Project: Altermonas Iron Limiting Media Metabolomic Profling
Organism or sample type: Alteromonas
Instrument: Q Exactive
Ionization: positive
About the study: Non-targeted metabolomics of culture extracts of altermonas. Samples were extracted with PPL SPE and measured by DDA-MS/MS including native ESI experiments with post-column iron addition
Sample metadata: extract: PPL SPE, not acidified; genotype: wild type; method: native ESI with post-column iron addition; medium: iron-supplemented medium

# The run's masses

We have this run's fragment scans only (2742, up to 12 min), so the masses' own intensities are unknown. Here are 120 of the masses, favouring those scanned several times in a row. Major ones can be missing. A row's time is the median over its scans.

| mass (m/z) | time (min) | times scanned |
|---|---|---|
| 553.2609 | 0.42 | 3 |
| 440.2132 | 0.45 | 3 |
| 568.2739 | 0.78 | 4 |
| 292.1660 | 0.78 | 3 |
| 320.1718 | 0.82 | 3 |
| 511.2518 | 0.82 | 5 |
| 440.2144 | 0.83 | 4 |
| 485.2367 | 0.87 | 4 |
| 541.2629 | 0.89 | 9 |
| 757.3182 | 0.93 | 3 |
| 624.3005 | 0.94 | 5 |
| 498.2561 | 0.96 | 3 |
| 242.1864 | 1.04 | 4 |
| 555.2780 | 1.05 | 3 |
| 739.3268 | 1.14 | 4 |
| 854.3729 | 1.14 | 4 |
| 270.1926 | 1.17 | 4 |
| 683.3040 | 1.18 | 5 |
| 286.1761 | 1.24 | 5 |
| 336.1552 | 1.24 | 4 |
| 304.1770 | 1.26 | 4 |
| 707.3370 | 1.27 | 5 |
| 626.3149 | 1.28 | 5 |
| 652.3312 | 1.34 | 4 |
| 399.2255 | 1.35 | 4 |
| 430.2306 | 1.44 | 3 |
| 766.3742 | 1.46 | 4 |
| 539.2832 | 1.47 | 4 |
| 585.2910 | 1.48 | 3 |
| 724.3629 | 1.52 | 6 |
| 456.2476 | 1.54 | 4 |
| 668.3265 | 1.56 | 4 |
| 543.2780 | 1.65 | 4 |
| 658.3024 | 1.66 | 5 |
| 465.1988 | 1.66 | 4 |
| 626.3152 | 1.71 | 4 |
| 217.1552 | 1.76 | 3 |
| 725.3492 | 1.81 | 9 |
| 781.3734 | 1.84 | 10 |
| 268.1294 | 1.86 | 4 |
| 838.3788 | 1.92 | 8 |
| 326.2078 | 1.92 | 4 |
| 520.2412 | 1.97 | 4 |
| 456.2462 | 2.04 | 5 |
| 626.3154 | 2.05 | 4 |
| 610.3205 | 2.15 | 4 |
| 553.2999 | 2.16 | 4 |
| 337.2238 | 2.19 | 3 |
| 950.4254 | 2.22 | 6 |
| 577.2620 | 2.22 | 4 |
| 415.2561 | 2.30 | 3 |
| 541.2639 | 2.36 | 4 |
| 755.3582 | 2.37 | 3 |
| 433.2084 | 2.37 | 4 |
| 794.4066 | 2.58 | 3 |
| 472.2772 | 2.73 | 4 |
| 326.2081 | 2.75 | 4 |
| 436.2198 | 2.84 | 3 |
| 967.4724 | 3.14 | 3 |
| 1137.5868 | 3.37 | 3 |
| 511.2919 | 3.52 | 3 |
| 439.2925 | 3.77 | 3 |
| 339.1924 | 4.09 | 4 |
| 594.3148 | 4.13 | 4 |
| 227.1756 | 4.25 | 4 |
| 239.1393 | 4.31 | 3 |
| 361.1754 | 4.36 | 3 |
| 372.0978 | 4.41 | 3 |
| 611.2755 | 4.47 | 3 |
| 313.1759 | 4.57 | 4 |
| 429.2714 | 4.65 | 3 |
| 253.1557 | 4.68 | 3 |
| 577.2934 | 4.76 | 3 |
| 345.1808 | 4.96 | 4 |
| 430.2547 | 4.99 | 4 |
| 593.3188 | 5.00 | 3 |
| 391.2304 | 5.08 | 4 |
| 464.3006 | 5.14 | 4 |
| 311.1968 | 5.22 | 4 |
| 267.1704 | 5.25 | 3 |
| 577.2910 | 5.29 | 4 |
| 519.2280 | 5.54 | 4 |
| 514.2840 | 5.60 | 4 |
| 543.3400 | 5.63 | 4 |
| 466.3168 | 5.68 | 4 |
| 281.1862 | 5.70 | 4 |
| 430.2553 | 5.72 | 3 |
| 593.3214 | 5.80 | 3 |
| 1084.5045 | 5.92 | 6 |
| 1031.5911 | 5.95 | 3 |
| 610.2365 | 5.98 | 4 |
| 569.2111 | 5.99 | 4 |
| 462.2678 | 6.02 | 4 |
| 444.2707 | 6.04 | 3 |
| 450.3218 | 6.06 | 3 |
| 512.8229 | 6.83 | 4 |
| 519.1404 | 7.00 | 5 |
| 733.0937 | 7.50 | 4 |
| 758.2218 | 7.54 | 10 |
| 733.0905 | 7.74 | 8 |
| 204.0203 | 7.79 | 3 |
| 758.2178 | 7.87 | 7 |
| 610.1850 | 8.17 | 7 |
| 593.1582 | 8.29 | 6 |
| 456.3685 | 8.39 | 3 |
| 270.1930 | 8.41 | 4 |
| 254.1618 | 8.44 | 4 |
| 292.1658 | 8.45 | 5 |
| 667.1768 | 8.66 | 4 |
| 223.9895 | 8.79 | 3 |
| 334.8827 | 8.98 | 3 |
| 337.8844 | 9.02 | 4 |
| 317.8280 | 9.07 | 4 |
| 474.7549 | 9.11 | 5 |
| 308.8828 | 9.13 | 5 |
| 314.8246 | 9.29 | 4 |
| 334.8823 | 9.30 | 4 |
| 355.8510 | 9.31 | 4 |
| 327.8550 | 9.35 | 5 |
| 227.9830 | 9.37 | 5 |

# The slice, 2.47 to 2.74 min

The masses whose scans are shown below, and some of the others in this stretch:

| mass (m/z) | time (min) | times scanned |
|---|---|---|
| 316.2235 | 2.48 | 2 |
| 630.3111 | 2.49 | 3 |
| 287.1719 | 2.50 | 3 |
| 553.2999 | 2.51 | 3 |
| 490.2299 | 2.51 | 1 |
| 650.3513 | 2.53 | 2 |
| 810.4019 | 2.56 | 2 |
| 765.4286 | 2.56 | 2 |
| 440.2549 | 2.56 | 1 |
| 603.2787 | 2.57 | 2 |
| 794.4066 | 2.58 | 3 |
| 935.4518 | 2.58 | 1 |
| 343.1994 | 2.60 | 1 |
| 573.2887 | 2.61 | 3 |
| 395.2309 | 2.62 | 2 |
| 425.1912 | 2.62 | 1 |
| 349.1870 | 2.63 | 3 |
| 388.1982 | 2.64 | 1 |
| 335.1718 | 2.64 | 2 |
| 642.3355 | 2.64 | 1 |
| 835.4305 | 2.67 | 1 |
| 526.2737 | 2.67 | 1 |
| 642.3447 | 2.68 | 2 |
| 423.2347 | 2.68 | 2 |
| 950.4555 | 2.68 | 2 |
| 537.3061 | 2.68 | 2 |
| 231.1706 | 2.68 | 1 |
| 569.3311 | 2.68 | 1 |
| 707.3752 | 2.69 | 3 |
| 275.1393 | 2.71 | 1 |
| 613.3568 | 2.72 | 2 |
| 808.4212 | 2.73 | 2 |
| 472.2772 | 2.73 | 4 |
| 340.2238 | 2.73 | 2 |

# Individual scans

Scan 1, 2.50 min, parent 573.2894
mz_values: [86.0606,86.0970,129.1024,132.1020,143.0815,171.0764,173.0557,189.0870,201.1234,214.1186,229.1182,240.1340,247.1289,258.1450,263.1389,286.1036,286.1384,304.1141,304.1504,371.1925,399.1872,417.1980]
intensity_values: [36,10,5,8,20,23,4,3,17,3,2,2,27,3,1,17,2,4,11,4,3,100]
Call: C24H41N6O10+; most likely C24H40N6O10 as [M+H]+. No structure assigned. Likely class: Carboxylic acids and derivatives.
Peaks: 417.1980 C17H29N4O8+; 304.1504 C12H22N3O6+; 286.1036 C11H16N3O6+; 247.1289 C10H19N2O5+; 201.1234 C9H17N2O3+; 173.0557 C6H9N2O4+; 171.0764 C7H11N2O3+; 143.0815 C6H11N2O2+; 132.1020 C6H14NO2+; 129.1024 C6H13N2O+; 86.0970 C5H12N+; 86.0606 C4H8NO+

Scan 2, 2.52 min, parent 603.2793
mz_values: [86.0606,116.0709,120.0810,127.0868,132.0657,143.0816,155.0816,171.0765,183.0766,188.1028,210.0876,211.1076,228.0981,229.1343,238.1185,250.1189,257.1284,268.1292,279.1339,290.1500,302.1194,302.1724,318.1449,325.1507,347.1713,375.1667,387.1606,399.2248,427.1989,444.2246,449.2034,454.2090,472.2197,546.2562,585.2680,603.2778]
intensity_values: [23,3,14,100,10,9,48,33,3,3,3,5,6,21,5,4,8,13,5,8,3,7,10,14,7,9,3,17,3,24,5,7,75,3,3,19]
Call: C28H39N6O9+; most likely C28H38N6O9 as [M+H]+. No structure assigned.
Peaks: 603.2778 precursor; 472.2197 C23H30N5O6+; 449.2034 C21H29N4O7+; 399.2248 C18H31N4O6+; 318.1449 C16H20N3O4+; 290.1500 C15H20N3O3+; 279.1339 C14H19N2O4+; 268.1292 C12H18N3O4+; 257.1284 C15H17N2O2+; 250.1189 C12H16N3O3+; 238.1185 C11H16N3O3+; 229.1343 C14H17N2O+; 228.0981 C9H14N3O4+; 211.1076 C10H15N2O3+; 171.0765 C7H11N2O3+; 155.0816 C7H11N2O2+; 143.0816 C6H11N2O2+; 132.0657 C5H10NO3+; 127.0868 C6H11N2O+; 120.0810 C8H10N+; 86.0606 C4H8NO+
Structure candidates for C28H38N6O9 [M+H]+, most likely first: NCC(=O)N1CCCC1C(=O)N1CC(O)CC1C(=O)NCC(=O)NC(Cc1ccccc1)C(=O)N1CC(O)CC1C(=O)O (in silico) (0.17); NCC(=O)N1CCCC1C(=O)NC(Cc1ccc(O)cc1)C(=O)NCC(=O)N1CCCC1C(=O)N1CC(O)CC1C(=O)O (0.03); not listed (0.80)

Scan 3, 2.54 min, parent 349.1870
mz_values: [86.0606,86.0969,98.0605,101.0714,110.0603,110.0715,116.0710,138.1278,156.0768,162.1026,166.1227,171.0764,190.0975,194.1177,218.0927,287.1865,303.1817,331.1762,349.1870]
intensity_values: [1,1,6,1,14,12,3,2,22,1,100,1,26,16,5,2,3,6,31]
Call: The ion is C17H25N4O4+. Likely class: Carboxylic acids and derivatives.
Peaks: 349.1870 precursor; 331.1762 C17H23N4O3+ (H2O lost); 218.0927 C11H12N3O2+; 194.1177 C11H16NO2+; 190.0975 C10H12N3O+; 166.1227 C10H16NO+; 156.0768 C6H10N3O2+; 110.0715 C5H8N3+; 110.0603 C6H8NO+; 98.0605 C5H8NO+

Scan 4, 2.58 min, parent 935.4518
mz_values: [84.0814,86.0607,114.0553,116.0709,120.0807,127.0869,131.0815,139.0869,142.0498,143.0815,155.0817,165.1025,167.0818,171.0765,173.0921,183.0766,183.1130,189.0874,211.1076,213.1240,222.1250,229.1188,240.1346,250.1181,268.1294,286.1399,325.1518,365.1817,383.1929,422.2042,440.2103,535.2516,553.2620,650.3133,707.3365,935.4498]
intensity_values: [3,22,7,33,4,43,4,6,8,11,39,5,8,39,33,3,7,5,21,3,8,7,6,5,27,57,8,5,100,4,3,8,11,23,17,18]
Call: Fragments with one fitting formula: 173.0921 C7H13N2O3+, 171.0765 C7H11N2O3+, 167.0818 C8H11N2O2+, 155.0817 C7H11N2O2+, 143.0815 C6H11N2O2+, 142.0498 C6H8NO3+, 139.0869 C7H11N2O+, 127.0869 C6H11N2O+, 116.0709 C5H10NO2+, 114.0553 C5H8NO2+, 86.0607 C4H8NO+. No confident formula. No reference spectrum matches.

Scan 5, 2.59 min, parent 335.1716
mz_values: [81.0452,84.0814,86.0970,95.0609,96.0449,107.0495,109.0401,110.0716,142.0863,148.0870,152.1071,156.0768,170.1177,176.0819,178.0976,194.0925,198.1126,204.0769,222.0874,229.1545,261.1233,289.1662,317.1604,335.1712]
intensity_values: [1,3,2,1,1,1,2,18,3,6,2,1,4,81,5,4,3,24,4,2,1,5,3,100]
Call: The ion is C16H23N4O4+. Likely class: Carboxylic acids and derivatives.
Peaks: 335.1712 precursor; 289.1662 C15H21N4O2+ (CH2O2 lost); 222.0874 C10H12N3O3+; 204.0769 C10H10N3O2+; 194.0925 C9H12N3O2+; 178.0976 C9H12N3O+; 176.0819 C9H10N3O+; 170.1177 C9H16NO2+; 148.0870 C8H10N3+; 110.0716 C5H8N3+

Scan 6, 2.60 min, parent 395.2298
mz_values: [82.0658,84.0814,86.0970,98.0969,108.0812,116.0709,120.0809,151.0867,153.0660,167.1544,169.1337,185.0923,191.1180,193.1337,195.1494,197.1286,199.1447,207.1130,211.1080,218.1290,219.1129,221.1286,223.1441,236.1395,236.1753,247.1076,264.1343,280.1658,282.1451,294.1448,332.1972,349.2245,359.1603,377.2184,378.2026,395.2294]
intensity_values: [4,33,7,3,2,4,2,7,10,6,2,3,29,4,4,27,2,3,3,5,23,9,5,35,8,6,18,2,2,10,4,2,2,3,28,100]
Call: Ion formula probably C19H31N4O5+.
Peaks: 395.2294 precursor; 378.2026 C19H28N3O5+ (NH3 lost); 377.2184 C19H29N4O4+ (H2O lost); 349.2245 C18H29N4O3+ (CH2O2 lost); 332.1972 C18H26N3O3+ (CH5NO2 lost); 294.1448 C14H20N3O4+; 282.1451 C13H20N3O4+; 280.1658 C14H22N3O3+; 264.1343 C13H18N3O3+; 247.1076 C13H15N2O3+; 236.1753 C13H22N3O+; 236.1395 C12H18N3O2+; 223.1441 C12H19N2O2+; 221.1286 C12H17N2O2+; 219.1129 C12H15N2O2+; 218.1290 C12H16N3O+; 211.1080 C10H15N2O3+; 207.1130 C11H15N2O2+; 199.1447 C10H19N2O2+; 197.1286 C10H17N2O2+; 195.1494 C11H19N2O+; 193.1337 C11H17N2O+; 191.1180 C11H15N2O+; 185.0923 C8H13N2O3+; 169.1337 C9H17N2O+; 167.1544 C10H19N2+; 153.0660 C7H9N2O2+; 151.0867 C8H11N2O+; 120.0809 C8H10N+; 116.0709 C5H10NO2+; 108.0812 C7H10N+; 98.0969 C6H12N+; 86.0970 C5H12N+; 84.0814 C5H10N+; 82.0658 C5H8N+

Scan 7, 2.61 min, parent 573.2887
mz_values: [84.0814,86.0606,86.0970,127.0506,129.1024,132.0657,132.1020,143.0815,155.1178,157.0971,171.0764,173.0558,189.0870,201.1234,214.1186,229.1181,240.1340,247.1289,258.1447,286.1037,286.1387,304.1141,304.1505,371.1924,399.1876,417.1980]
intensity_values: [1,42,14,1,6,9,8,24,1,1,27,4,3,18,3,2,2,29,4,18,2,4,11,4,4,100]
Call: C24H41N6O10+; most likely C24H40N6O10 as [M+H]+. No structure assigned. Likely class: Carboxylic acids and derivatives.
Peaks: 417.1980 C17H29N4O8+; 399.1876 C17H27N4O7+; 304.1505 C12H22N3O6+; 286.1037 C11H16N3O6+; 247.1289 C10H19N2O5+; 201.1234 C9H17N2O3+; 173.0558 C6H9N2O4+; 171.0764 C7H11N2O3+; 143.0815 C6H11N2O2+; 132.1020 C6H14NO2+; 132.0657 C5H10NO3+; 129.1024 C6H13N2O+; 86.0970 C5H12N+; 86.0606 C4H8NO+

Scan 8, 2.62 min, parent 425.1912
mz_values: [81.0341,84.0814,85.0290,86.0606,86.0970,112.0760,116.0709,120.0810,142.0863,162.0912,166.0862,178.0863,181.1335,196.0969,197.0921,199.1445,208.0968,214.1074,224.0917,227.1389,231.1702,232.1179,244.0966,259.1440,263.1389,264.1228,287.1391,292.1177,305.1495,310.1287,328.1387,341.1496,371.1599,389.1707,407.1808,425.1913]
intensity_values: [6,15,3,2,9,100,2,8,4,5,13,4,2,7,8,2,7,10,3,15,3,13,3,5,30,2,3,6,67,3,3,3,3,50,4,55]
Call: C20H29N2O8+; most likely C20H28N2O8 as [M+H]+. No structure assigned. Likely class: Carboxylic acids and derivatives.
Peaks: 425.1913 precursor; 407.1808 C20H27N2O7+ (H2O lost); 389.1707 C20H25N2O6+ (2 H2O lost); 305.1495 C16H21N2O4+; 292.1177 C15H18NO5+; 263.1389 C14H19N2O3+; 259.1440 C15H19N2O2+; 232.1179 C10H18NO5+; 227.1389 C11H19N2O3+; 214.1074 C10H16NO4+; 208.0968 C11H14NO3+; 197.0921 C9H13N2O3+; 196.0969 C10H14NO3+; 178.0863 C10H12NO2+; 166.0862 C9H12NO2+; 162.0912 C10H12NO+; 120.0810 C8H10N+; 112.0760 C6H10NO+; 86.0970 C5H12N+; 84.0814 C5H10N+; 81.0341 C5H5O+

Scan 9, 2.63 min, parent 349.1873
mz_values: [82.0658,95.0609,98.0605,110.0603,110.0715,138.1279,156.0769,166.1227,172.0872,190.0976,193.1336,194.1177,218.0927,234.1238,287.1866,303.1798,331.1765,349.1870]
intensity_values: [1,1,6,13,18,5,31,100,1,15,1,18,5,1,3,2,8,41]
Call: The ion is C17H25N4O4+. Likely class: Carboxylic acids and derivatives.
Peaks: 349.1870 precursor; 331.1765 C17H23N4O3+ (H2O lost); 218.0927 C11H12N3O2+; 194.1177 C11H16NO2+; 190.0976 C10H12N3O+; 166.1227 C10H16NO+; 156.0769 C6H10N3O2+; 138.1279 C9H16N+; 110.0715 C5H8N3+; 110.0603 C6H8NO+; 98.0605 C5H8NO+

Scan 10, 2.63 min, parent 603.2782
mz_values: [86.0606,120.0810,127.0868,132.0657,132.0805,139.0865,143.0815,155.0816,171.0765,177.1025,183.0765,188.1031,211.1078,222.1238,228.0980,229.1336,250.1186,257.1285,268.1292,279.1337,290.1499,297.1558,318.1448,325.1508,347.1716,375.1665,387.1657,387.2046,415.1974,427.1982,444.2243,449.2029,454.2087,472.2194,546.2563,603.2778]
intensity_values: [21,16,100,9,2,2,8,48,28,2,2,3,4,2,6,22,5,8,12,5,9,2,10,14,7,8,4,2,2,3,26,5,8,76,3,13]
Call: C28H39N6O9+; most likely C28H38N6O9 as [M+H]+. No structure assigned.
Peaks: 603.2778 precursor; 472.2194 C23H30N5O6+; 449.2029 C21H29N4O7+; 318.1448 C16H20N3O4+; 290.1499 C15H20N3O3+; 279.1337 C14H19N2O4+; 268.1292 C12H18N3O4+; 257.1285 C15H17N2O2+; 250.1186 C12H16N3O3+; 229.1336 C14H17N2O+; 228.0980 C9H14N3O4+; 211.1078 C10H15N2O3+; 171.0765 C7H11N2O3+; 155.0816 C7H11N2O2+; 143.0815 C6H11N2O2+; 132.0657 C5H10NO3+; 127.0868 C6H11N2O+; 120.0810 C8H10N+; 86.0606 C4H8NO+
Structure candidates for C28H38N6O9 [M+H]+, most likely first: NCC(=O)N1CCCC1C(=O)N1CC(O)CC1C(=O)NCC(=O)NC(Cc1ccccc1)C(=O)N1CC(O)CC1C(=O)O (in silico) (0.17); NCC(=O)N1CCCC1C(=O)NC(Cc1ccc(O)cc1)C(=O)NCC(=O)N1CCCC1C(=O)N1CC(O)CC1C(=O)O (0.03); not listed (0.80)

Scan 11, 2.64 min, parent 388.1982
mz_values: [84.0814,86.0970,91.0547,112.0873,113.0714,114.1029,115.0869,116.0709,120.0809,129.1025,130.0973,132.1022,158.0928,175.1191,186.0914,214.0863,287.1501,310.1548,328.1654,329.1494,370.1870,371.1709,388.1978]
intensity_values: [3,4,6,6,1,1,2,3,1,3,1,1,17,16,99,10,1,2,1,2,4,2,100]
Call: The ion is C19H26N5O4+. Likely class: Carboxylic acids and derivatives.
Peaks: 388.1978 precursor; 214.0863 C13H12NO2+; 186.0914 C12H12NO+; 175.1191 C6H15N4O2+; 158.0928 C6H12N3O2+; 112.0873 C5H10N3+; 91.0547 C7H7+; 86.0970 C5H12N+

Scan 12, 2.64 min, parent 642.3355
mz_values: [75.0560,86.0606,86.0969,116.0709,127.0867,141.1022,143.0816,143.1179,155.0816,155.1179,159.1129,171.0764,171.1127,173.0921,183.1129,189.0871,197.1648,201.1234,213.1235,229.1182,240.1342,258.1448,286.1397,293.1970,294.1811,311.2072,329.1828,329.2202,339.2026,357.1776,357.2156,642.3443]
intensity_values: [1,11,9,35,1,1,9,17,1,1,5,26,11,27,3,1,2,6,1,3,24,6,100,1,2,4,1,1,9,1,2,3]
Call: Fragments with one fitting formula: 173.0921 C7H13N2O3+, 171.1127 C8H15N2O2+, 171.0764 C7H11N2O3+, 143.1179 C7H15N2O+, 143.0816 C6H11N2O2+, 116.0709 C5H10NO2+, 86.0969 C5H12N+, 86.0606 C4H8NO+. Candidate ion formulas, none certain: C29H48N5O11+ 0.40. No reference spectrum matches.

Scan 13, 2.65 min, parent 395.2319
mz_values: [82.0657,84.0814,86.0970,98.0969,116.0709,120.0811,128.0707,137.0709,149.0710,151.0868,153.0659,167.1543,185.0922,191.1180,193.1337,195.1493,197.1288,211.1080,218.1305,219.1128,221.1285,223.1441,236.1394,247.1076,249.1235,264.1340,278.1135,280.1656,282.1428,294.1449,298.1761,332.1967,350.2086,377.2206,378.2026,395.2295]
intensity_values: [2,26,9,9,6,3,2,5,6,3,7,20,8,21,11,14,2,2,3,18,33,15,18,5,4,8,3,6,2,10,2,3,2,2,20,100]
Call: Candidate ion formulas, none certain: C24H31N2O3+ 0.63; C22H32N2NaO3+ 0.11. The first would be C24H30N2O3 as [M+H]+. Under C24H31N2O3+: fragments: 249.1235 C13H17N2O3+, 247.1076 C13H15N2O3+, 223.1441 C12H19N2O2+, 221.1285 C12H17N2O2+, 219.1128 C12H15N2O2+, 211.1080 C10H15N2O3+, 197.1288 C10H17N2O2+, 195.1493 C11H19N2O+, 193.1337 C11H17N2O+, 191.1180 C11H15N2O+, 185.0922 C8H13N2O3+, 167.1543 C10H19N2+, 153.0659 C7H9N2O2+, 151.0868 C8H11N2O+, 149.0710 C8H9N2O+, 137.0709 C7H9N2O+, 128.0707 C6H10NO2+, 120.0811 C8H10N+, 116.0709 C5H10NO2+, 98.0969 C6H12N+, 86.0970 C5H12N+, 84.0814 C5H10N+, 82.0657 C5H8N+. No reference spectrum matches.

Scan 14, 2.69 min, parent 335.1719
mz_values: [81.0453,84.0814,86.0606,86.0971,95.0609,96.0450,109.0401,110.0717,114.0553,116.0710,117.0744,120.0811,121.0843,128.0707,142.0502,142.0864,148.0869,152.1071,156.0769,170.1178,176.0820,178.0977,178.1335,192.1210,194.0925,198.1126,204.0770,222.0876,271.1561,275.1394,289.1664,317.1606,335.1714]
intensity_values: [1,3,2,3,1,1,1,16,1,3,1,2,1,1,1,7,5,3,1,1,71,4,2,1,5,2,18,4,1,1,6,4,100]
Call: The ion is C16H23N4O4+. Likely class: Carboxylic acids and derivatives.
Peaks: 335.1714 precursor; 317.1606 C16H21N4O3+ (H2O lost); 289.1664 C15H21N4O2+ (CH2O2 lost); 222.0876 C10H12N3O3+; 204.0770 C10H10N3O2+; 194.0925 C9H12N3O2+; 178.0977 C9H12N3O+; 176.0820 C9H10N3O+; 152.1071 C9H14NO+; 148.0869 C8H10N3+; 142.0864 C7H12NO2+; 116.0710 C5H10NO2+; 110.0717 C5H8N3+; 86.0971 C5H12N+; 84.0814 C5H10N+

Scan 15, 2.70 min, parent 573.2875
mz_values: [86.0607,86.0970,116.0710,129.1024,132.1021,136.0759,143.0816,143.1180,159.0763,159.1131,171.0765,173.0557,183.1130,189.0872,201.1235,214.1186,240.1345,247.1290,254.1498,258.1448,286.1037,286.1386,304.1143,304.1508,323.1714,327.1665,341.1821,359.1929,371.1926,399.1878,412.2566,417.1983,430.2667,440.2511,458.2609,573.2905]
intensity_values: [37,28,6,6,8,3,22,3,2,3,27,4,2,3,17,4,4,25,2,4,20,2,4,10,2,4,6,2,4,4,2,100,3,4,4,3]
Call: C24H41N6O10+; most likely C24H40N6O10 as [M+H]+. No structure assigned. Likely class: Carboxylic acids and derivatives.
Peaks: 573.2905 precursor; 458.2609 C20H36N5O7+; 417.1983 C17H29N4O8+; 304.1508 C12H22N3O6+; 304.1143 C11H18N3O7+; 286.1037 C11H16N3O6+; 247.1290 C10H19N2O5+; 201.1235 C9H17N2O3+; 173.0557 C6H9N2O4+; 171.0765 C7H11N2O3+; 143.0816 C6H11N2O2+; 132.1021 C6H14NO2+; 129.1024 C6H13N2O+; 116.0710 C5H10NO2+; 86.0970 C5H12N+; 86.0607 C4H8NO+

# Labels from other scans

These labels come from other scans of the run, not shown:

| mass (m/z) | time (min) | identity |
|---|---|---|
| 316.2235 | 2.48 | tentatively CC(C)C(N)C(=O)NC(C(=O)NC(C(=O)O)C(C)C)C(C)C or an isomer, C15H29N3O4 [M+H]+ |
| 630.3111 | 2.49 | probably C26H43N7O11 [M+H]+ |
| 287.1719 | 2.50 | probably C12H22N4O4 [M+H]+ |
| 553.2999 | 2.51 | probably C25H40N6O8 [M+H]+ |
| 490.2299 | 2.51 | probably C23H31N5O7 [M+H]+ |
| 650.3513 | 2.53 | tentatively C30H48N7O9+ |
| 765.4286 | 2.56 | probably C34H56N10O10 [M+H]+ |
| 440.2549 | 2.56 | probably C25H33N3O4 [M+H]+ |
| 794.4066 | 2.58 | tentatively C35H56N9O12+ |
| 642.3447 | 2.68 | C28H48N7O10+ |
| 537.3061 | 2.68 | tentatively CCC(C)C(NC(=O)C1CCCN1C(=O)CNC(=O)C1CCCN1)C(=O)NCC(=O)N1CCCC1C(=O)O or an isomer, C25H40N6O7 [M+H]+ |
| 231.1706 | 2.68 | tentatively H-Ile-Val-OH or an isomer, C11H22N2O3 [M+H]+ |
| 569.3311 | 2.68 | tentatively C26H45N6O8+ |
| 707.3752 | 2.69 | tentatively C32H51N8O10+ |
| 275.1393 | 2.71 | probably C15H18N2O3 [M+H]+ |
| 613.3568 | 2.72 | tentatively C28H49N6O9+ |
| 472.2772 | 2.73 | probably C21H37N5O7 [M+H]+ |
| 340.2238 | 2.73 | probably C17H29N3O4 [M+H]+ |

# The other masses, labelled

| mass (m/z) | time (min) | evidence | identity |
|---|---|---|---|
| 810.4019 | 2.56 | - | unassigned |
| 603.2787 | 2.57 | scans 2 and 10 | probably C28H38N6O9 [M+H]+ |
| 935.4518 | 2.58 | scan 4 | unassigned |
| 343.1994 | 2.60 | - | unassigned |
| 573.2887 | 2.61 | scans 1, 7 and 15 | probably C24H40N6O10 [M+H]+ |
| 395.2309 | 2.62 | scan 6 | tentatively C19H31N4O5+ |
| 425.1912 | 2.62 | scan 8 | probably C20H28N2O8 [M+H]+ |
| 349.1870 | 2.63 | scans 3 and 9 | C17H25N4O4+ |
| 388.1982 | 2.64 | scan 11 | C19H26N5O4+ |
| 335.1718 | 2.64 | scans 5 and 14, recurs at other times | C16H23N4O4+ (perhaps background, or a peak's tail) |
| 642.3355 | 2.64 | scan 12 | unassigned |
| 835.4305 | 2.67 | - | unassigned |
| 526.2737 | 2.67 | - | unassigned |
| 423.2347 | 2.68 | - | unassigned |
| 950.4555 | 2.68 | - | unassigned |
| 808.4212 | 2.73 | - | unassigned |